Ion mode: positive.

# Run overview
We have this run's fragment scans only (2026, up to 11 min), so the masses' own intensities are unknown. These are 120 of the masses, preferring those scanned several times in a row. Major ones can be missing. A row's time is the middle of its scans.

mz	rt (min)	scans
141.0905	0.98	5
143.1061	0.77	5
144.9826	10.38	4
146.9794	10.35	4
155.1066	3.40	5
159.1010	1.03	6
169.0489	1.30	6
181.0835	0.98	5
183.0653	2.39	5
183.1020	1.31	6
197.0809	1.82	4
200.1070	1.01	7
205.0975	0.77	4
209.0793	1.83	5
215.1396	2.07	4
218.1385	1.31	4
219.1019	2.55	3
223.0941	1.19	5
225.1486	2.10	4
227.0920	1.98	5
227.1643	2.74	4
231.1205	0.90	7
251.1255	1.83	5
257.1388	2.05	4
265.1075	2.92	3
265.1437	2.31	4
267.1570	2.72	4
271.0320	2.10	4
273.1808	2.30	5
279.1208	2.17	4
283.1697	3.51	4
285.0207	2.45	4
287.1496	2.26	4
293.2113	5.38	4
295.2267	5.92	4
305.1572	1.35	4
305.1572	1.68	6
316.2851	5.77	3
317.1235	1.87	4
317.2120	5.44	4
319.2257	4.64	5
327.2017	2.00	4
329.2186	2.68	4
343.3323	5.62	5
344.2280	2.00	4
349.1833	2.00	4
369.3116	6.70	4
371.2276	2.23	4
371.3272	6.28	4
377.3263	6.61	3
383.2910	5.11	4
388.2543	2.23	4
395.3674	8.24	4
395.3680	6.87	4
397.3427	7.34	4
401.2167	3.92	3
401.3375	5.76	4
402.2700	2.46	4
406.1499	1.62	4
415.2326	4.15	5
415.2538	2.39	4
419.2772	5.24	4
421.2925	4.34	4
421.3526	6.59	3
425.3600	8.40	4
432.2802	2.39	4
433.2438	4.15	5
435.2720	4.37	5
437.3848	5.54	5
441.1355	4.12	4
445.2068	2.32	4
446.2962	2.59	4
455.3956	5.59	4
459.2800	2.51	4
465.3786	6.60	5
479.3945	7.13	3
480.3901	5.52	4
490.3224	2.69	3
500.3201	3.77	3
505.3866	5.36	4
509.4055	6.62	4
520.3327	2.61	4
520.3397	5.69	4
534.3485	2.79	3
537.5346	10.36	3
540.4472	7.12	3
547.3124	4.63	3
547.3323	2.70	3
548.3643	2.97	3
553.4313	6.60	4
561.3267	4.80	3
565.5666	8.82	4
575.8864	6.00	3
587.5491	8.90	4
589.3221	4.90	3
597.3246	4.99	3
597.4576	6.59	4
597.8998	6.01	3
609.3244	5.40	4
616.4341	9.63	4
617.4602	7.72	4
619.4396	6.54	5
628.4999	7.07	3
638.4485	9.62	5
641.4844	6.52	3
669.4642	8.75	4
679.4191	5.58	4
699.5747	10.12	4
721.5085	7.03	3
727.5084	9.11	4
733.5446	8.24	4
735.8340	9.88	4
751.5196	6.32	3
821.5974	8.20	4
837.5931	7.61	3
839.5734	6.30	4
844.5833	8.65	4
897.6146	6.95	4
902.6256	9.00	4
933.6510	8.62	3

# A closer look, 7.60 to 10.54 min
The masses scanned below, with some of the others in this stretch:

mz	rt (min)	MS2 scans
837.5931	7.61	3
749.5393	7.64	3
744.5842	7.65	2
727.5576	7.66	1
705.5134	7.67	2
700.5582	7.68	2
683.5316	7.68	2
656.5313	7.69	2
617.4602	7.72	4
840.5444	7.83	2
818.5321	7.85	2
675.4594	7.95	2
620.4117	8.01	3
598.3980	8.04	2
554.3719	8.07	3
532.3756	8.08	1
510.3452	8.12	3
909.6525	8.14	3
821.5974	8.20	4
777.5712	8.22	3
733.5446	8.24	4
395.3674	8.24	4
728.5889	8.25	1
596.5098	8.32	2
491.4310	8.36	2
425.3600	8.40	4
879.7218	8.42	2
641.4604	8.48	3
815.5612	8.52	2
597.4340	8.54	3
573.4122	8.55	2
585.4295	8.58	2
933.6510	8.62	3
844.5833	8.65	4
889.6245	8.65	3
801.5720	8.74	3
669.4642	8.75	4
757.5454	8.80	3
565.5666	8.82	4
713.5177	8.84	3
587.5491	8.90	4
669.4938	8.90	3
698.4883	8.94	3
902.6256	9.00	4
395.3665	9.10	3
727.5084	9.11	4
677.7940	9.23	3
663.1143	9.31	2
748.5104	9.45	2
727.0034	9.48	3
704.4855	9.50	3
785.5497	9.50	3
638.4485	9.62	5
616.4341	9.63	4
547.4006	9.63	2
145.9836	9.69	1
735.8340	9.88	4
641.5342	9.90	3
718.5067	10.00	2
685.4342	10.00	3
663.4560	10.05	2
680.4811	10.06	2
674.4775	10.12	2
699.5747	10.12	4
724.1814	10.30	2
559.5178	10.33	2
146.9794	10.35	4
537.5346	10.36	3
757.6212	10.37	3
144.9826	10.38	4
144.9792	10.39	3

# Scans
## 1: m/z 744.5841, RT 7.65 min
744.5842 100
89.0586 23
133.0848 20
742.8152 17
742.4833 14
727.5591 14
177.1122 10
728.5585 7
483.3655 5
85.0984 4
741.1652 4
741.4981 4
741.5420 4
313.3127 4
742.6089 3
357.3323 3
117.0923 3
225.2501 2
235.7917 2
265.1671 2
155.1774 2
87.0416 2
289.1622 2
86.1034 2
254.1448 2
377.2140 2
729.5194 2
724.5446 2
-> Tentative composition C38H82NO12+. A better scan would help confirm this.

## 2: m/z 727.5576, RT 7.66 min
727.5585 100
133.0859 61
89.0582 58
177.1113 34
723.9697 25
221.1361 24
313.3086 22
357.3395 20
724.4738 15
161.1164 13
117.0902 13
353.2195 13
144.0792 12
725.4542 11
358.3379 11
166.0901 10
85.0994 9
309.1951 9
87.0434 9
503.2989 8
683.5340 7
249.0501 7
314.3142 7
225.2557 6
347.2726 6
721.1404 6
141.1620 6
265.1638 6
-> Tentative composition C38H79O12+. A better scan would help confirm this.

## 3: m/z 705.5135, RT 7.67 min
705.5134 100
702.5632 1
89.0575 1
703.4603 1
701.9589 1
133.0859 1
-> Tentative composition C36H74NaO11+. Another ion of the same compound would help confirm this.

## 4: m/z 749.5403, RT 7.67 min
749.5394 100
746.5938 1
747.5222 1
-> Tentative composition C38H78NaO12+. Another ion of the same compound would help confirm this.

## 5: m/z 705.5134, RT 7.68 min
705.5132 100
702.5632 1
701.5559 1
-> Tentative composition C36H74NaO11+. Another ion of the same compound would help confirm this.

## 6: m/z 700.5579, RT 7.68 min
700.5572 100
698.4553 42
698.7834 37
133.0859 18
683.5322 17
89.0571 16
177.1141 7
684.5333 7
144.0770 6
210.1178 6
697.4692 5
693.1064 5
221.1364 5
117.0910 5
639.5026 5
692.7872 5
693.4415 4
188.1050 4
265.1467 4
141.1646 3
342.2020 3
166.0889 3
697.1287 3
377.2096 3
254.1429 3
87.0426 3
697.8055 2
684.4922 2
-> Tentative composition C36H78NO11+.

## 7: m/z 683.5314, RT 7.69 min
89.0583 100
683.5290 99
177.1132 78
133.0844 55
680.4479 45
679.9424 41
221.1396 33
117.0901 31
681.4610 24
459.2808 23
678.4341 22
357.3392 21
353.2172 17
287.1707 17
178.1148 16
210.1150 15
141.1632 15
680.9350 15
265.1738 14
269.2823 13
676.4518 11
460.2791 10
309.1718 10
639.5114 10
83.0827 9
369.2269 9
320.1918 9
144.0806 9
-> Tentative composition C36H75O11+. A better scan would help confirm this.

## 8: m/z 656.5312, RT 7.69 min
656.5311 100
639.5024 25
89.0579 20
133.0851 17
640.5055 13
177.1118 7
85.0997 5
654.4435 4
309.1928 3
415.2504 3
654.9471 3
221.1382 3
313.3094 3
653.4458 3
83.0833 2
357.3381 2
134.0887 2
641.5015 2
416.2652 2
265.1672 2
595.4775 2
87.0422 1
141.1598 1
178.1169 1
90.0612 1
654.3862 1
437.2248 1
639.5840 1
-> Ion C34H74NO10+, likely [M+NH4]+ of C34H70O10; structure open.
Ranked candidates for C34H70O10 [M+NH4]+:
- 20% CCCCCCCCCCCCCCCCOCCOCCOCCOCCOCCOCCOCCOCCOCCO
- 80% not listed
Peaks:
- 656.5311 = C34H74NO10+ (precursor)
- 639.5024 = C34H71O10+
- 595.4775 = C32H67O9+
- 313.3094 = C20H41O2+
- 309.1928 = C17H27NO4+•

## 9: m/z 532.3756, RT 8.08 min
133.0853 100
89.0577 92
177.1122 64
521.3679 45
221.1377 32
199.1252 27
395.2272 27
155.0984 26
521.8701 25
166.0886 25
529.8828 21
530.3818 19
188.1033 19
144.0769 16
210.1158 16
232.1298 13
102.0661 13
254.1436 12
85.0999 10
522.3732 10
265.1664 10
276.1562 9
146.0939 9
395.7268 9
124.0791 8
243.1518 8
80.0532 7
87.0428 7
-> Low-mass fragments fit 144.0769 C5H10N3O2+, 133.0853 C6H13O3+, 102.0661 C3H8N3O+. Often a marker: 133.0853 (polyethylene glycol unit); isomers are possible. No formula scored well. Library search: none.

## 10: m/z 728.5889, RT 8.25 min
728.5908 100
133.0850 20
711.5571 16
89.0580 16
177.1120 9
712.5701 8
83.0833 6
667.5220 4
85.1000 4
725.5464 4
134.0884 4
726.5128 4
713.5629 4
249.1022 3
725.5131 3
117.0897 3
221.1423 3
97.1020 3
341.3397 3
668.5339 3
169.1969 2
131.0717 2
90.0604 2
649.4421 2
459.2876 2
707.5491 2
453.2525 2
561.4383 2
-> Ion formula C38H82NO11+; adduct and structure open.

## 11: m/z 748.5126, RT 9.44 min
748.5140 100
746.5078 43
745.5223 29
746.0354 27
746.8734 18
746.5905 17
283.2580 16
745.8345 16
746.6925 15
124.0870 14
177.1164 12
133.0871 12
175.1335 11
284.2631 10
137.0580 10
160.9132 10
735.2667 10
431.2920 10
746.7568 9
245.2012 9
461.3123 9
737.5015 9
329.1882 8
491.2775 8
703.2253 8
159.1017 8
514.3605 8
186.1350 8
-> Low-mass fragments fit 159.1017 C8H15O3+, 124.0870 C6H10N3+. No formula scored well. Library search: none.

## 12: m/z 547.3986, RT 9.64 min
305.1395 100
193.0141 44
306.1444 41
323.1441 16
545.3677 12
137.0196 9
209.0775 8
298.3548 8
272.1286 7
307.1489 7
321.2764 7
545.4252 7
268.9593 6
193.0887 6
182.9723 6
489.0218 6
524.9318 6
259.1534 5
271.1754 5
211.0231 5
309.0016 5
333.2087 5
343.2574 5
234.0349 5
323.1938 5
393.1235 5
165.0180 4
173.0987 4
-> Ion C33H55O6+, likely [M+H]+ of C33H54O6; structure open.

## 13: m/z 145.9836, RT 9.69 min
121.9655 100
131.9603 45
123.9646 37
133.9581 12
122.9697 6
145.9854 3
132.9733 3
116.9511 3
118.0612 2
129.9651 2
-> Likely inorganic or metal-containing ion.

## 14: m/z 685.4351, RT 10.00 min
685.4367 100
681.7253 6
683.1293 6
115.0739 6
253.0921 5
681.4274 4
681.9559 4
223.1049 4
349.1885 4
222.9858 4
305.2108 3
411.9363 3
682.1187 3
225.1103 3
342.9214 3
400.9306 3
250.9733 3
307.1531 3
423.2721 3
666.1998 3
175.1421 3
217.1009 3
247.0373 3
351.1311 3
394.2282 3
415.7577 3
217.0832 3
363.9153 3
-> Ion formula C42H63NaO4P+; adduct and structure open. Another ion of the same compound would help confirm this.

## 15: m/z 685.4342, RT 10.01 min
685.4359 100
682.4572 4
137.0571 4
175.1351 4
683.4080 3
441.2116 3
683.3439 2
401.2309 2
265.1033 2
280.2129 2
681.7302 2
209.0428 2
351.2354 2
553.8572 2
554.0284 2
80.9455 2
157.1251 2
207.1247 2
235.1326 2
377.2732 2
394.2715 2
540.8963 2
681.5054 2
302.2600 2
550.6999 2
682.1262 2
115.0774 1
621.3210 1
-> Ion formula C42H63NaO4P+; adduct and structure open. Another ion of the same compound would help confirm this.

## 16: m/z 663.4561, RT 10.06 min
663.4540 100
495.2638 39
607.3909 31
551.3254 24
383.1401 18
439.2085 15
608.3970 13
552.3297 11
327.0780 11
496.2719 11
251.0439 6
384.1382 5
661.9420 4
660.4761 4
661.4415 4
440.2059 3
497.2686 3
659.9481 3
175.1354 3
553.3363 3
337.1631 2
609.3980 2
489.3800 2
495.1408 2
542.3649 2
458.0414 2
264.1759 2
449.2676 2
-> [M+H]+ of C42H63O4P; best candidate, uncertain: Tris(2,4-di-tert-butylphenyl)phosphate, CC(C)(C)c1ccc(OP(=O)(Oc2ccc(C(C)(C)C)cc2C(C)(C)C)Oc2ccc(C(C)(C)C)cc2C(C)(C)C)c(C(C)(C)C)c1. Class: Organic phosphoric acids and derivatives.
Ranked candidates for C42H63O4P [M+H]+:
- 61% Tris(2,4-di-tert-butylphenyl)phosphate, CC(C)(C)c1ccc(OP(=O)(Oc2ccc(C(C)(C)C)cc2C(C)(C)C)Oc2ccc(C(C)(C)C)cc2C(C)(C)C)c(C(C)(C)C)c1
- 39% not listed
Peaks:
- 663.4540 = C42H64O4P+ (precursor)
- 607.3909 = C38H56O4P+
- 496.2719 = C30H41O4P+•
- 495.2638 = C30H40O4P+
- 383.1401 = C22H24O4P+
- 327.0780 = C18H16O4P+

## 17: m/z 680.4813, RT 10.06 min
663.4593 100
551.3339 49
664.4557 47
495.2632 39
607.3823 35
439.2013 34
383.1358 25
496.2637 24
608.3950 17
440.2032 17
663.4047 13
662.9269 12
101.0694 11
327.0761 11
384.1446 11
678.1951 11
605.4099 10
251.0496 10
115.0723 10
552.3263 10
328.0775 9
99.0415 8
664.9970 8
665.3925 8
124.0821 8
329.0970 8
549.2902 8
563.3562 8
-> Elutes with scan 16, and together they fit one molecule, C42H63O4P, as [M+H]+ there and [M+NH4]+ here. The ion is then C42H67NO4P+.

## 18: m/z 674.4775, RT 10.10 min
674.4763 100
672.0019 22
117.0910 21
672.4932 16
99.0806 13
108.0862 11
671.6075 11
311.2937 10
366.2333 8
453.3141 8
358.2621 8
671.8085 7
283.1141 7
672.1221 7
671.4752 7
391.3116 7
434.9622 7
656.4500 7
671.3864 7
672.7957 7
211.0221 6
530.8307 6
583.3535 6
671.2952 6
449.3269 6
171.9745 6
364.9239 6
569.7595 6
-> Low-mass fragments fit 117.0910 C6H13O2+, 99.0806 C6H11O+. No formula scored well. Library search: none.

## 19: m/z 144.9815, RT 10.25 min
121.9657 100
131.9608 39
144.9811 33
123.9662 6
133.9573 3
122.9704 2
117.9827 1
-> Likely inorganic or metal-containing ion.

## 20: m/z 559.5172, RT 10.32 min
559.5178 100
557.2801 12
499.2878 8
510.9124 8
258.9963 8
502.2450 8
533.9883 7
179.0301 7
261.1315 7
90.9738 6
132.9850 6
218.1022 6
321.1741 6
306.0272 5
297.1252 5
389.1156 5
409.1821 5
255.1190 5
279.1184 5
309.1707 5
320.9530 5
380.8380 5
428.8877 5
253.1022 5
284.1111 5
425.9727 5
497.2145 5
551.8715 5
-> Ion formula C34H68N2NaO2+; adduct and structure open. Another ion of the same compound would help confirm this.

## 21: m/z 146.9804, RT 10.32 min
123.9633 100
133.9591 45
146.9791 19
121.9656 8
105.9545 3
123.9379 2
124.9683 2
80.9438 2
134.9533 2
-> Likely inorganic or metal-containing ion.

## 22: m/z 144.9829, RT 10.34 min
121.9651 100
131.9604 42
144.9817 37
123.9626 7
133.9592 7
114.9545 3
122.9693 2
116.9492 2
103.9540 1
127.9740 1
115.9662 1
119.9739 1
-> Likely inorganic or metal-containing ion.

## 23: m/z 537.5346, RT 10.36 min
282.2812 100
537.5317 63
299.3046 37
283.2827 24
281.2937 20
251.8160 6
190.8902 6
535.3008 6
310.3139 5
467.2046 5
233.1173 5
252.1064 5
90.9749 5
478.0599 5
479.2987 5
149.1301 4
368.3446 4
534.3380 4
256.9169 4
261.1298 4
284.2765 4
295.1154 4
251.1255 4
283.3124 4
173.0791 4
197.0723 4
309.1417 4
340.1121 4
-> Tentative composition C34H69N2O2+. A better scan would help confirm this.

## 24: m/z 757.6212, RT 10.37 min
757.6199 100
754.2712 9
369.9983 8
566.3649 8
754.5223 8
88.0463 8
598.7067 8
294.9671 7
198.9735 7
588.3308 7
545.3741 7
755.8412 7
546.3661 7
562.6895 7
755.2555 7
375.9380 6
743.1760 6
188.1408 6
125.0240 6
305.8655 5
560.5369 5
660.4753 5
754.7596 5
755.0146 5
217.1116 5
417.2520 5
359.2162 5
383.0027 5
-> Tentative composition C43H86N2O6P+. A better scan would help confirm this.

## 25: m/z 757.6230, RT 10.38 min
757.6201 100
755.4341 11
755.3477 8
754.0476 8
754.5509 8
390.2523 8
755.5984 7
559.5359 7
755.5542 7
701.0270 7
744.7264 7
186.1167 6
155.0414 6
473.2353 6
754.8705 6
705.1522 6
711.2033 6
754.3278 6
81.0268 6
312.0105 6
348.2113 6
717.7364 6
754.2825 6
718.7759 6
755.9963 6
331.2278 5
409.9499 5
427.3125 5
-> Tentative composition C43H86N2O6P+. A better scan would help confirm this.

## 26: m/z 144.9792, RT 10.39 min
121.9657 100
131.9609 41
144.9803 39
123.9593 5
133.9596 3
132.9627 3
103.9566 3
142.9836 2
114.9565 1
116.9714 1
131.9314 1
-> Likely inorganic or metal-containing ion.

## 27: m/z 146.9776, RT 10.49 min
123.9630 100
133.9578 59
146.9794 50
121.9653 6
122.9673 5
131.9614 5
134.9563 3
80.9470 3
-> Likely inorganic or metal-containing ion.

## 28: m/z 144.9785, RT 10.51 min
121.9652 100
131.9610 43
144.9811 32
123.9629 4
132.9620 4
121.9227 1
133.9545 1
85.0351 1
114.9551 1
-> Likely inorganic or metal-containing ion.

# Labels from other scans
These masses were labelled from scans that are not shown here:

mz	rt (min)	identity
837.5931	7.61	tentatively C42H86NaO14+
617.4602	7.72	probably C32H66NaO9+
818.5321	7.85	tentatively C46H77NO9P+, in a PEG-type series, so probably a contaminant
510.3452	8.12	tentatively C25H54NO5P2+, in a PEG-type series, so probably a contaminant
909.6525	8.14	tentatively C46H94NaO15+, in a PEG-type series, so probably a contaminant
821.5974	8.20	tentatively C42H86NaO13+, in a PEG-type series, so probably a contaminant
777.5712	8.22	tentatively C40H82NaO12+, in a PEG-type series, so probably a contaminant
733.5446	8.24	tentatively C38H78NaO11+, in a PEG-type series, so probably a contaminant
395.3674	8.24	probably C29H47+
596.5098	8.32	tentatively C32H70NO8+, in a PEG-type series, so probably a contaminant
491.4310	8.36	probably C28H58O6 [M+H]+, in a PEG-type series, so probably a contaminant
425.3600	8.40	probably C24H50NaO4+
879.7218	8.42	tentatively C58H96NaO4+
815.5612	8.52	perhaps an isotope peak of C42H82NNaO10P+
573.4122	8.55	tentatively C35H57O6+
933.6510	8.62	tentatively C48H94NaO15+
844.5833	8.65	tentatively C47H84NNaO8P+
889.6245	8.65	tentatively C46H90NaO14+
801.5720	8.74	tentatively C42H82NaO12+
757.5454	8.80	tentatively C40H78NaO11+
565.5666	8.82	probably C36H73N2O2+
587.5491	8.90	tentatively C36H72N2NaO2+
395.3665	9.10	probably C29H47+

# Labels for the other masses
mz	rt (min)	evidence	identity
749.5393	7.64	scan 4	tentatively C38H78NaO12+
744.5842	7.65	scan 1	tentatively C38H82NO12+, in a PEG-type series, so probably a contaminant
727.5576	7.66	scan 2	tentatively C38H79O12+
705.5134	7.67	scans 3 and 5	tentatively C36H74NaO11+
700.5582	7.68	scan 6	tentatively C36H78NO11+, in a PEG-type series, so probably a contaminant
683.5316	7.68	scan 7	tentatively C36H75O11+
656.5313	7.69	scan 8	probably C34H70O10 [M+NH4]+, in a PEG-type series, so probably a contaminant
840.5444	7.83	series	probably an ethoxylated polymer, in a series with steps of C2H4O
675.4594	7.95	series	probably an ethoxylated polymer, in a series with steps of C2H4O
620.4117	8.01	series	probably an ethoxylated polymer, in a series with steps of C2H4O
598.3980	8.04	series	probably an ethoxylated polymer, in a series with steps of C2H4O
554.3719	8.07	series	probably an ethoxylated polymer, in a series with steps of C2H4O
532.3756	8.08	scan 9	unknown
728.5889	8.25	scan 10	probably C38H82NO11+, in a PEG-type series, so probably a contaminant
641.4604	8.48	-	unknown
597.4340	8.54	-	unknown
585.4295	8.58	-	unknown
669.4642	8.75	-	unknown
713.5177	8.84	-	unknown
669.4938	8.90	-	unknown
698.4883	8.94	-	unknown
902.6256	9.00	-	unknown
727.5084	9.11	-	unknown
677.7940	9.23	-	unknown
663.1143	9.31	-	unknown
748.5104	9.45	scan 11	unknown
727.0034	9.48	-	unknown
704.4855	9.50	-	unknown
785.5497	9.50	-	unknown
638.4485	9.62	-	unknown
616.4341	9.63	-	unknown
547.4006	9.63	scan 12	probably C33H54O6 [M+H]+
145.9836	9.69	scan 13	probably an inorganic or metal-containing ion
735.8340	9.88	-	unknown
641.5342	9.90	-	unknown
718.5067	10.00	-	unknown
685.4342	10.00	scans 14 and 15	probably C42H63NaO4P+
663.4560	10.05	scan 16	tentatively Tris(2,4-di-tert-butylphenyl)phosphate, C42H63O4P [M+H]+, usually a lab contaminant
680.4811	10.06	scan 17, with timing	probably [M+NH4]+ of the molecule that gives 663.4560 (tentatively Tris(2,4-di-tert-butylphenyl)phosphate), usually a lab contaminant
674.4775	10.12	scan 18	unknown
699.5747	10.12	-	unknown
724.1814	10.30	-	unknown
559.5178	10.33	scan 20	probably C34H68N2NaO2+
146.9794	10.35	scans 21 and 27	probably an inorganic or metal-containing ion
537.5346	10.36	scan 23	tentatively C34H69N2O2+
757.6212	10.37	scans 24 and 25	tentatively C43H86N2O6P+
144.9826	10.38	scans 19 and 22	probably an inorganic or metal-containing ion
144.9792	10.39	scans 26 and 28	probably an inorganic or metal-containing ion

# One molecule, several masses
- At 10.05 min, 2 masses probably come from one molecule, tentatively Tris(2,4-di-tert-butylphenyl)phosphate (C42H63O4P), usually a lab contaminant: 663.4560 [M+H]+ and 680.4811 [M+NH4]+.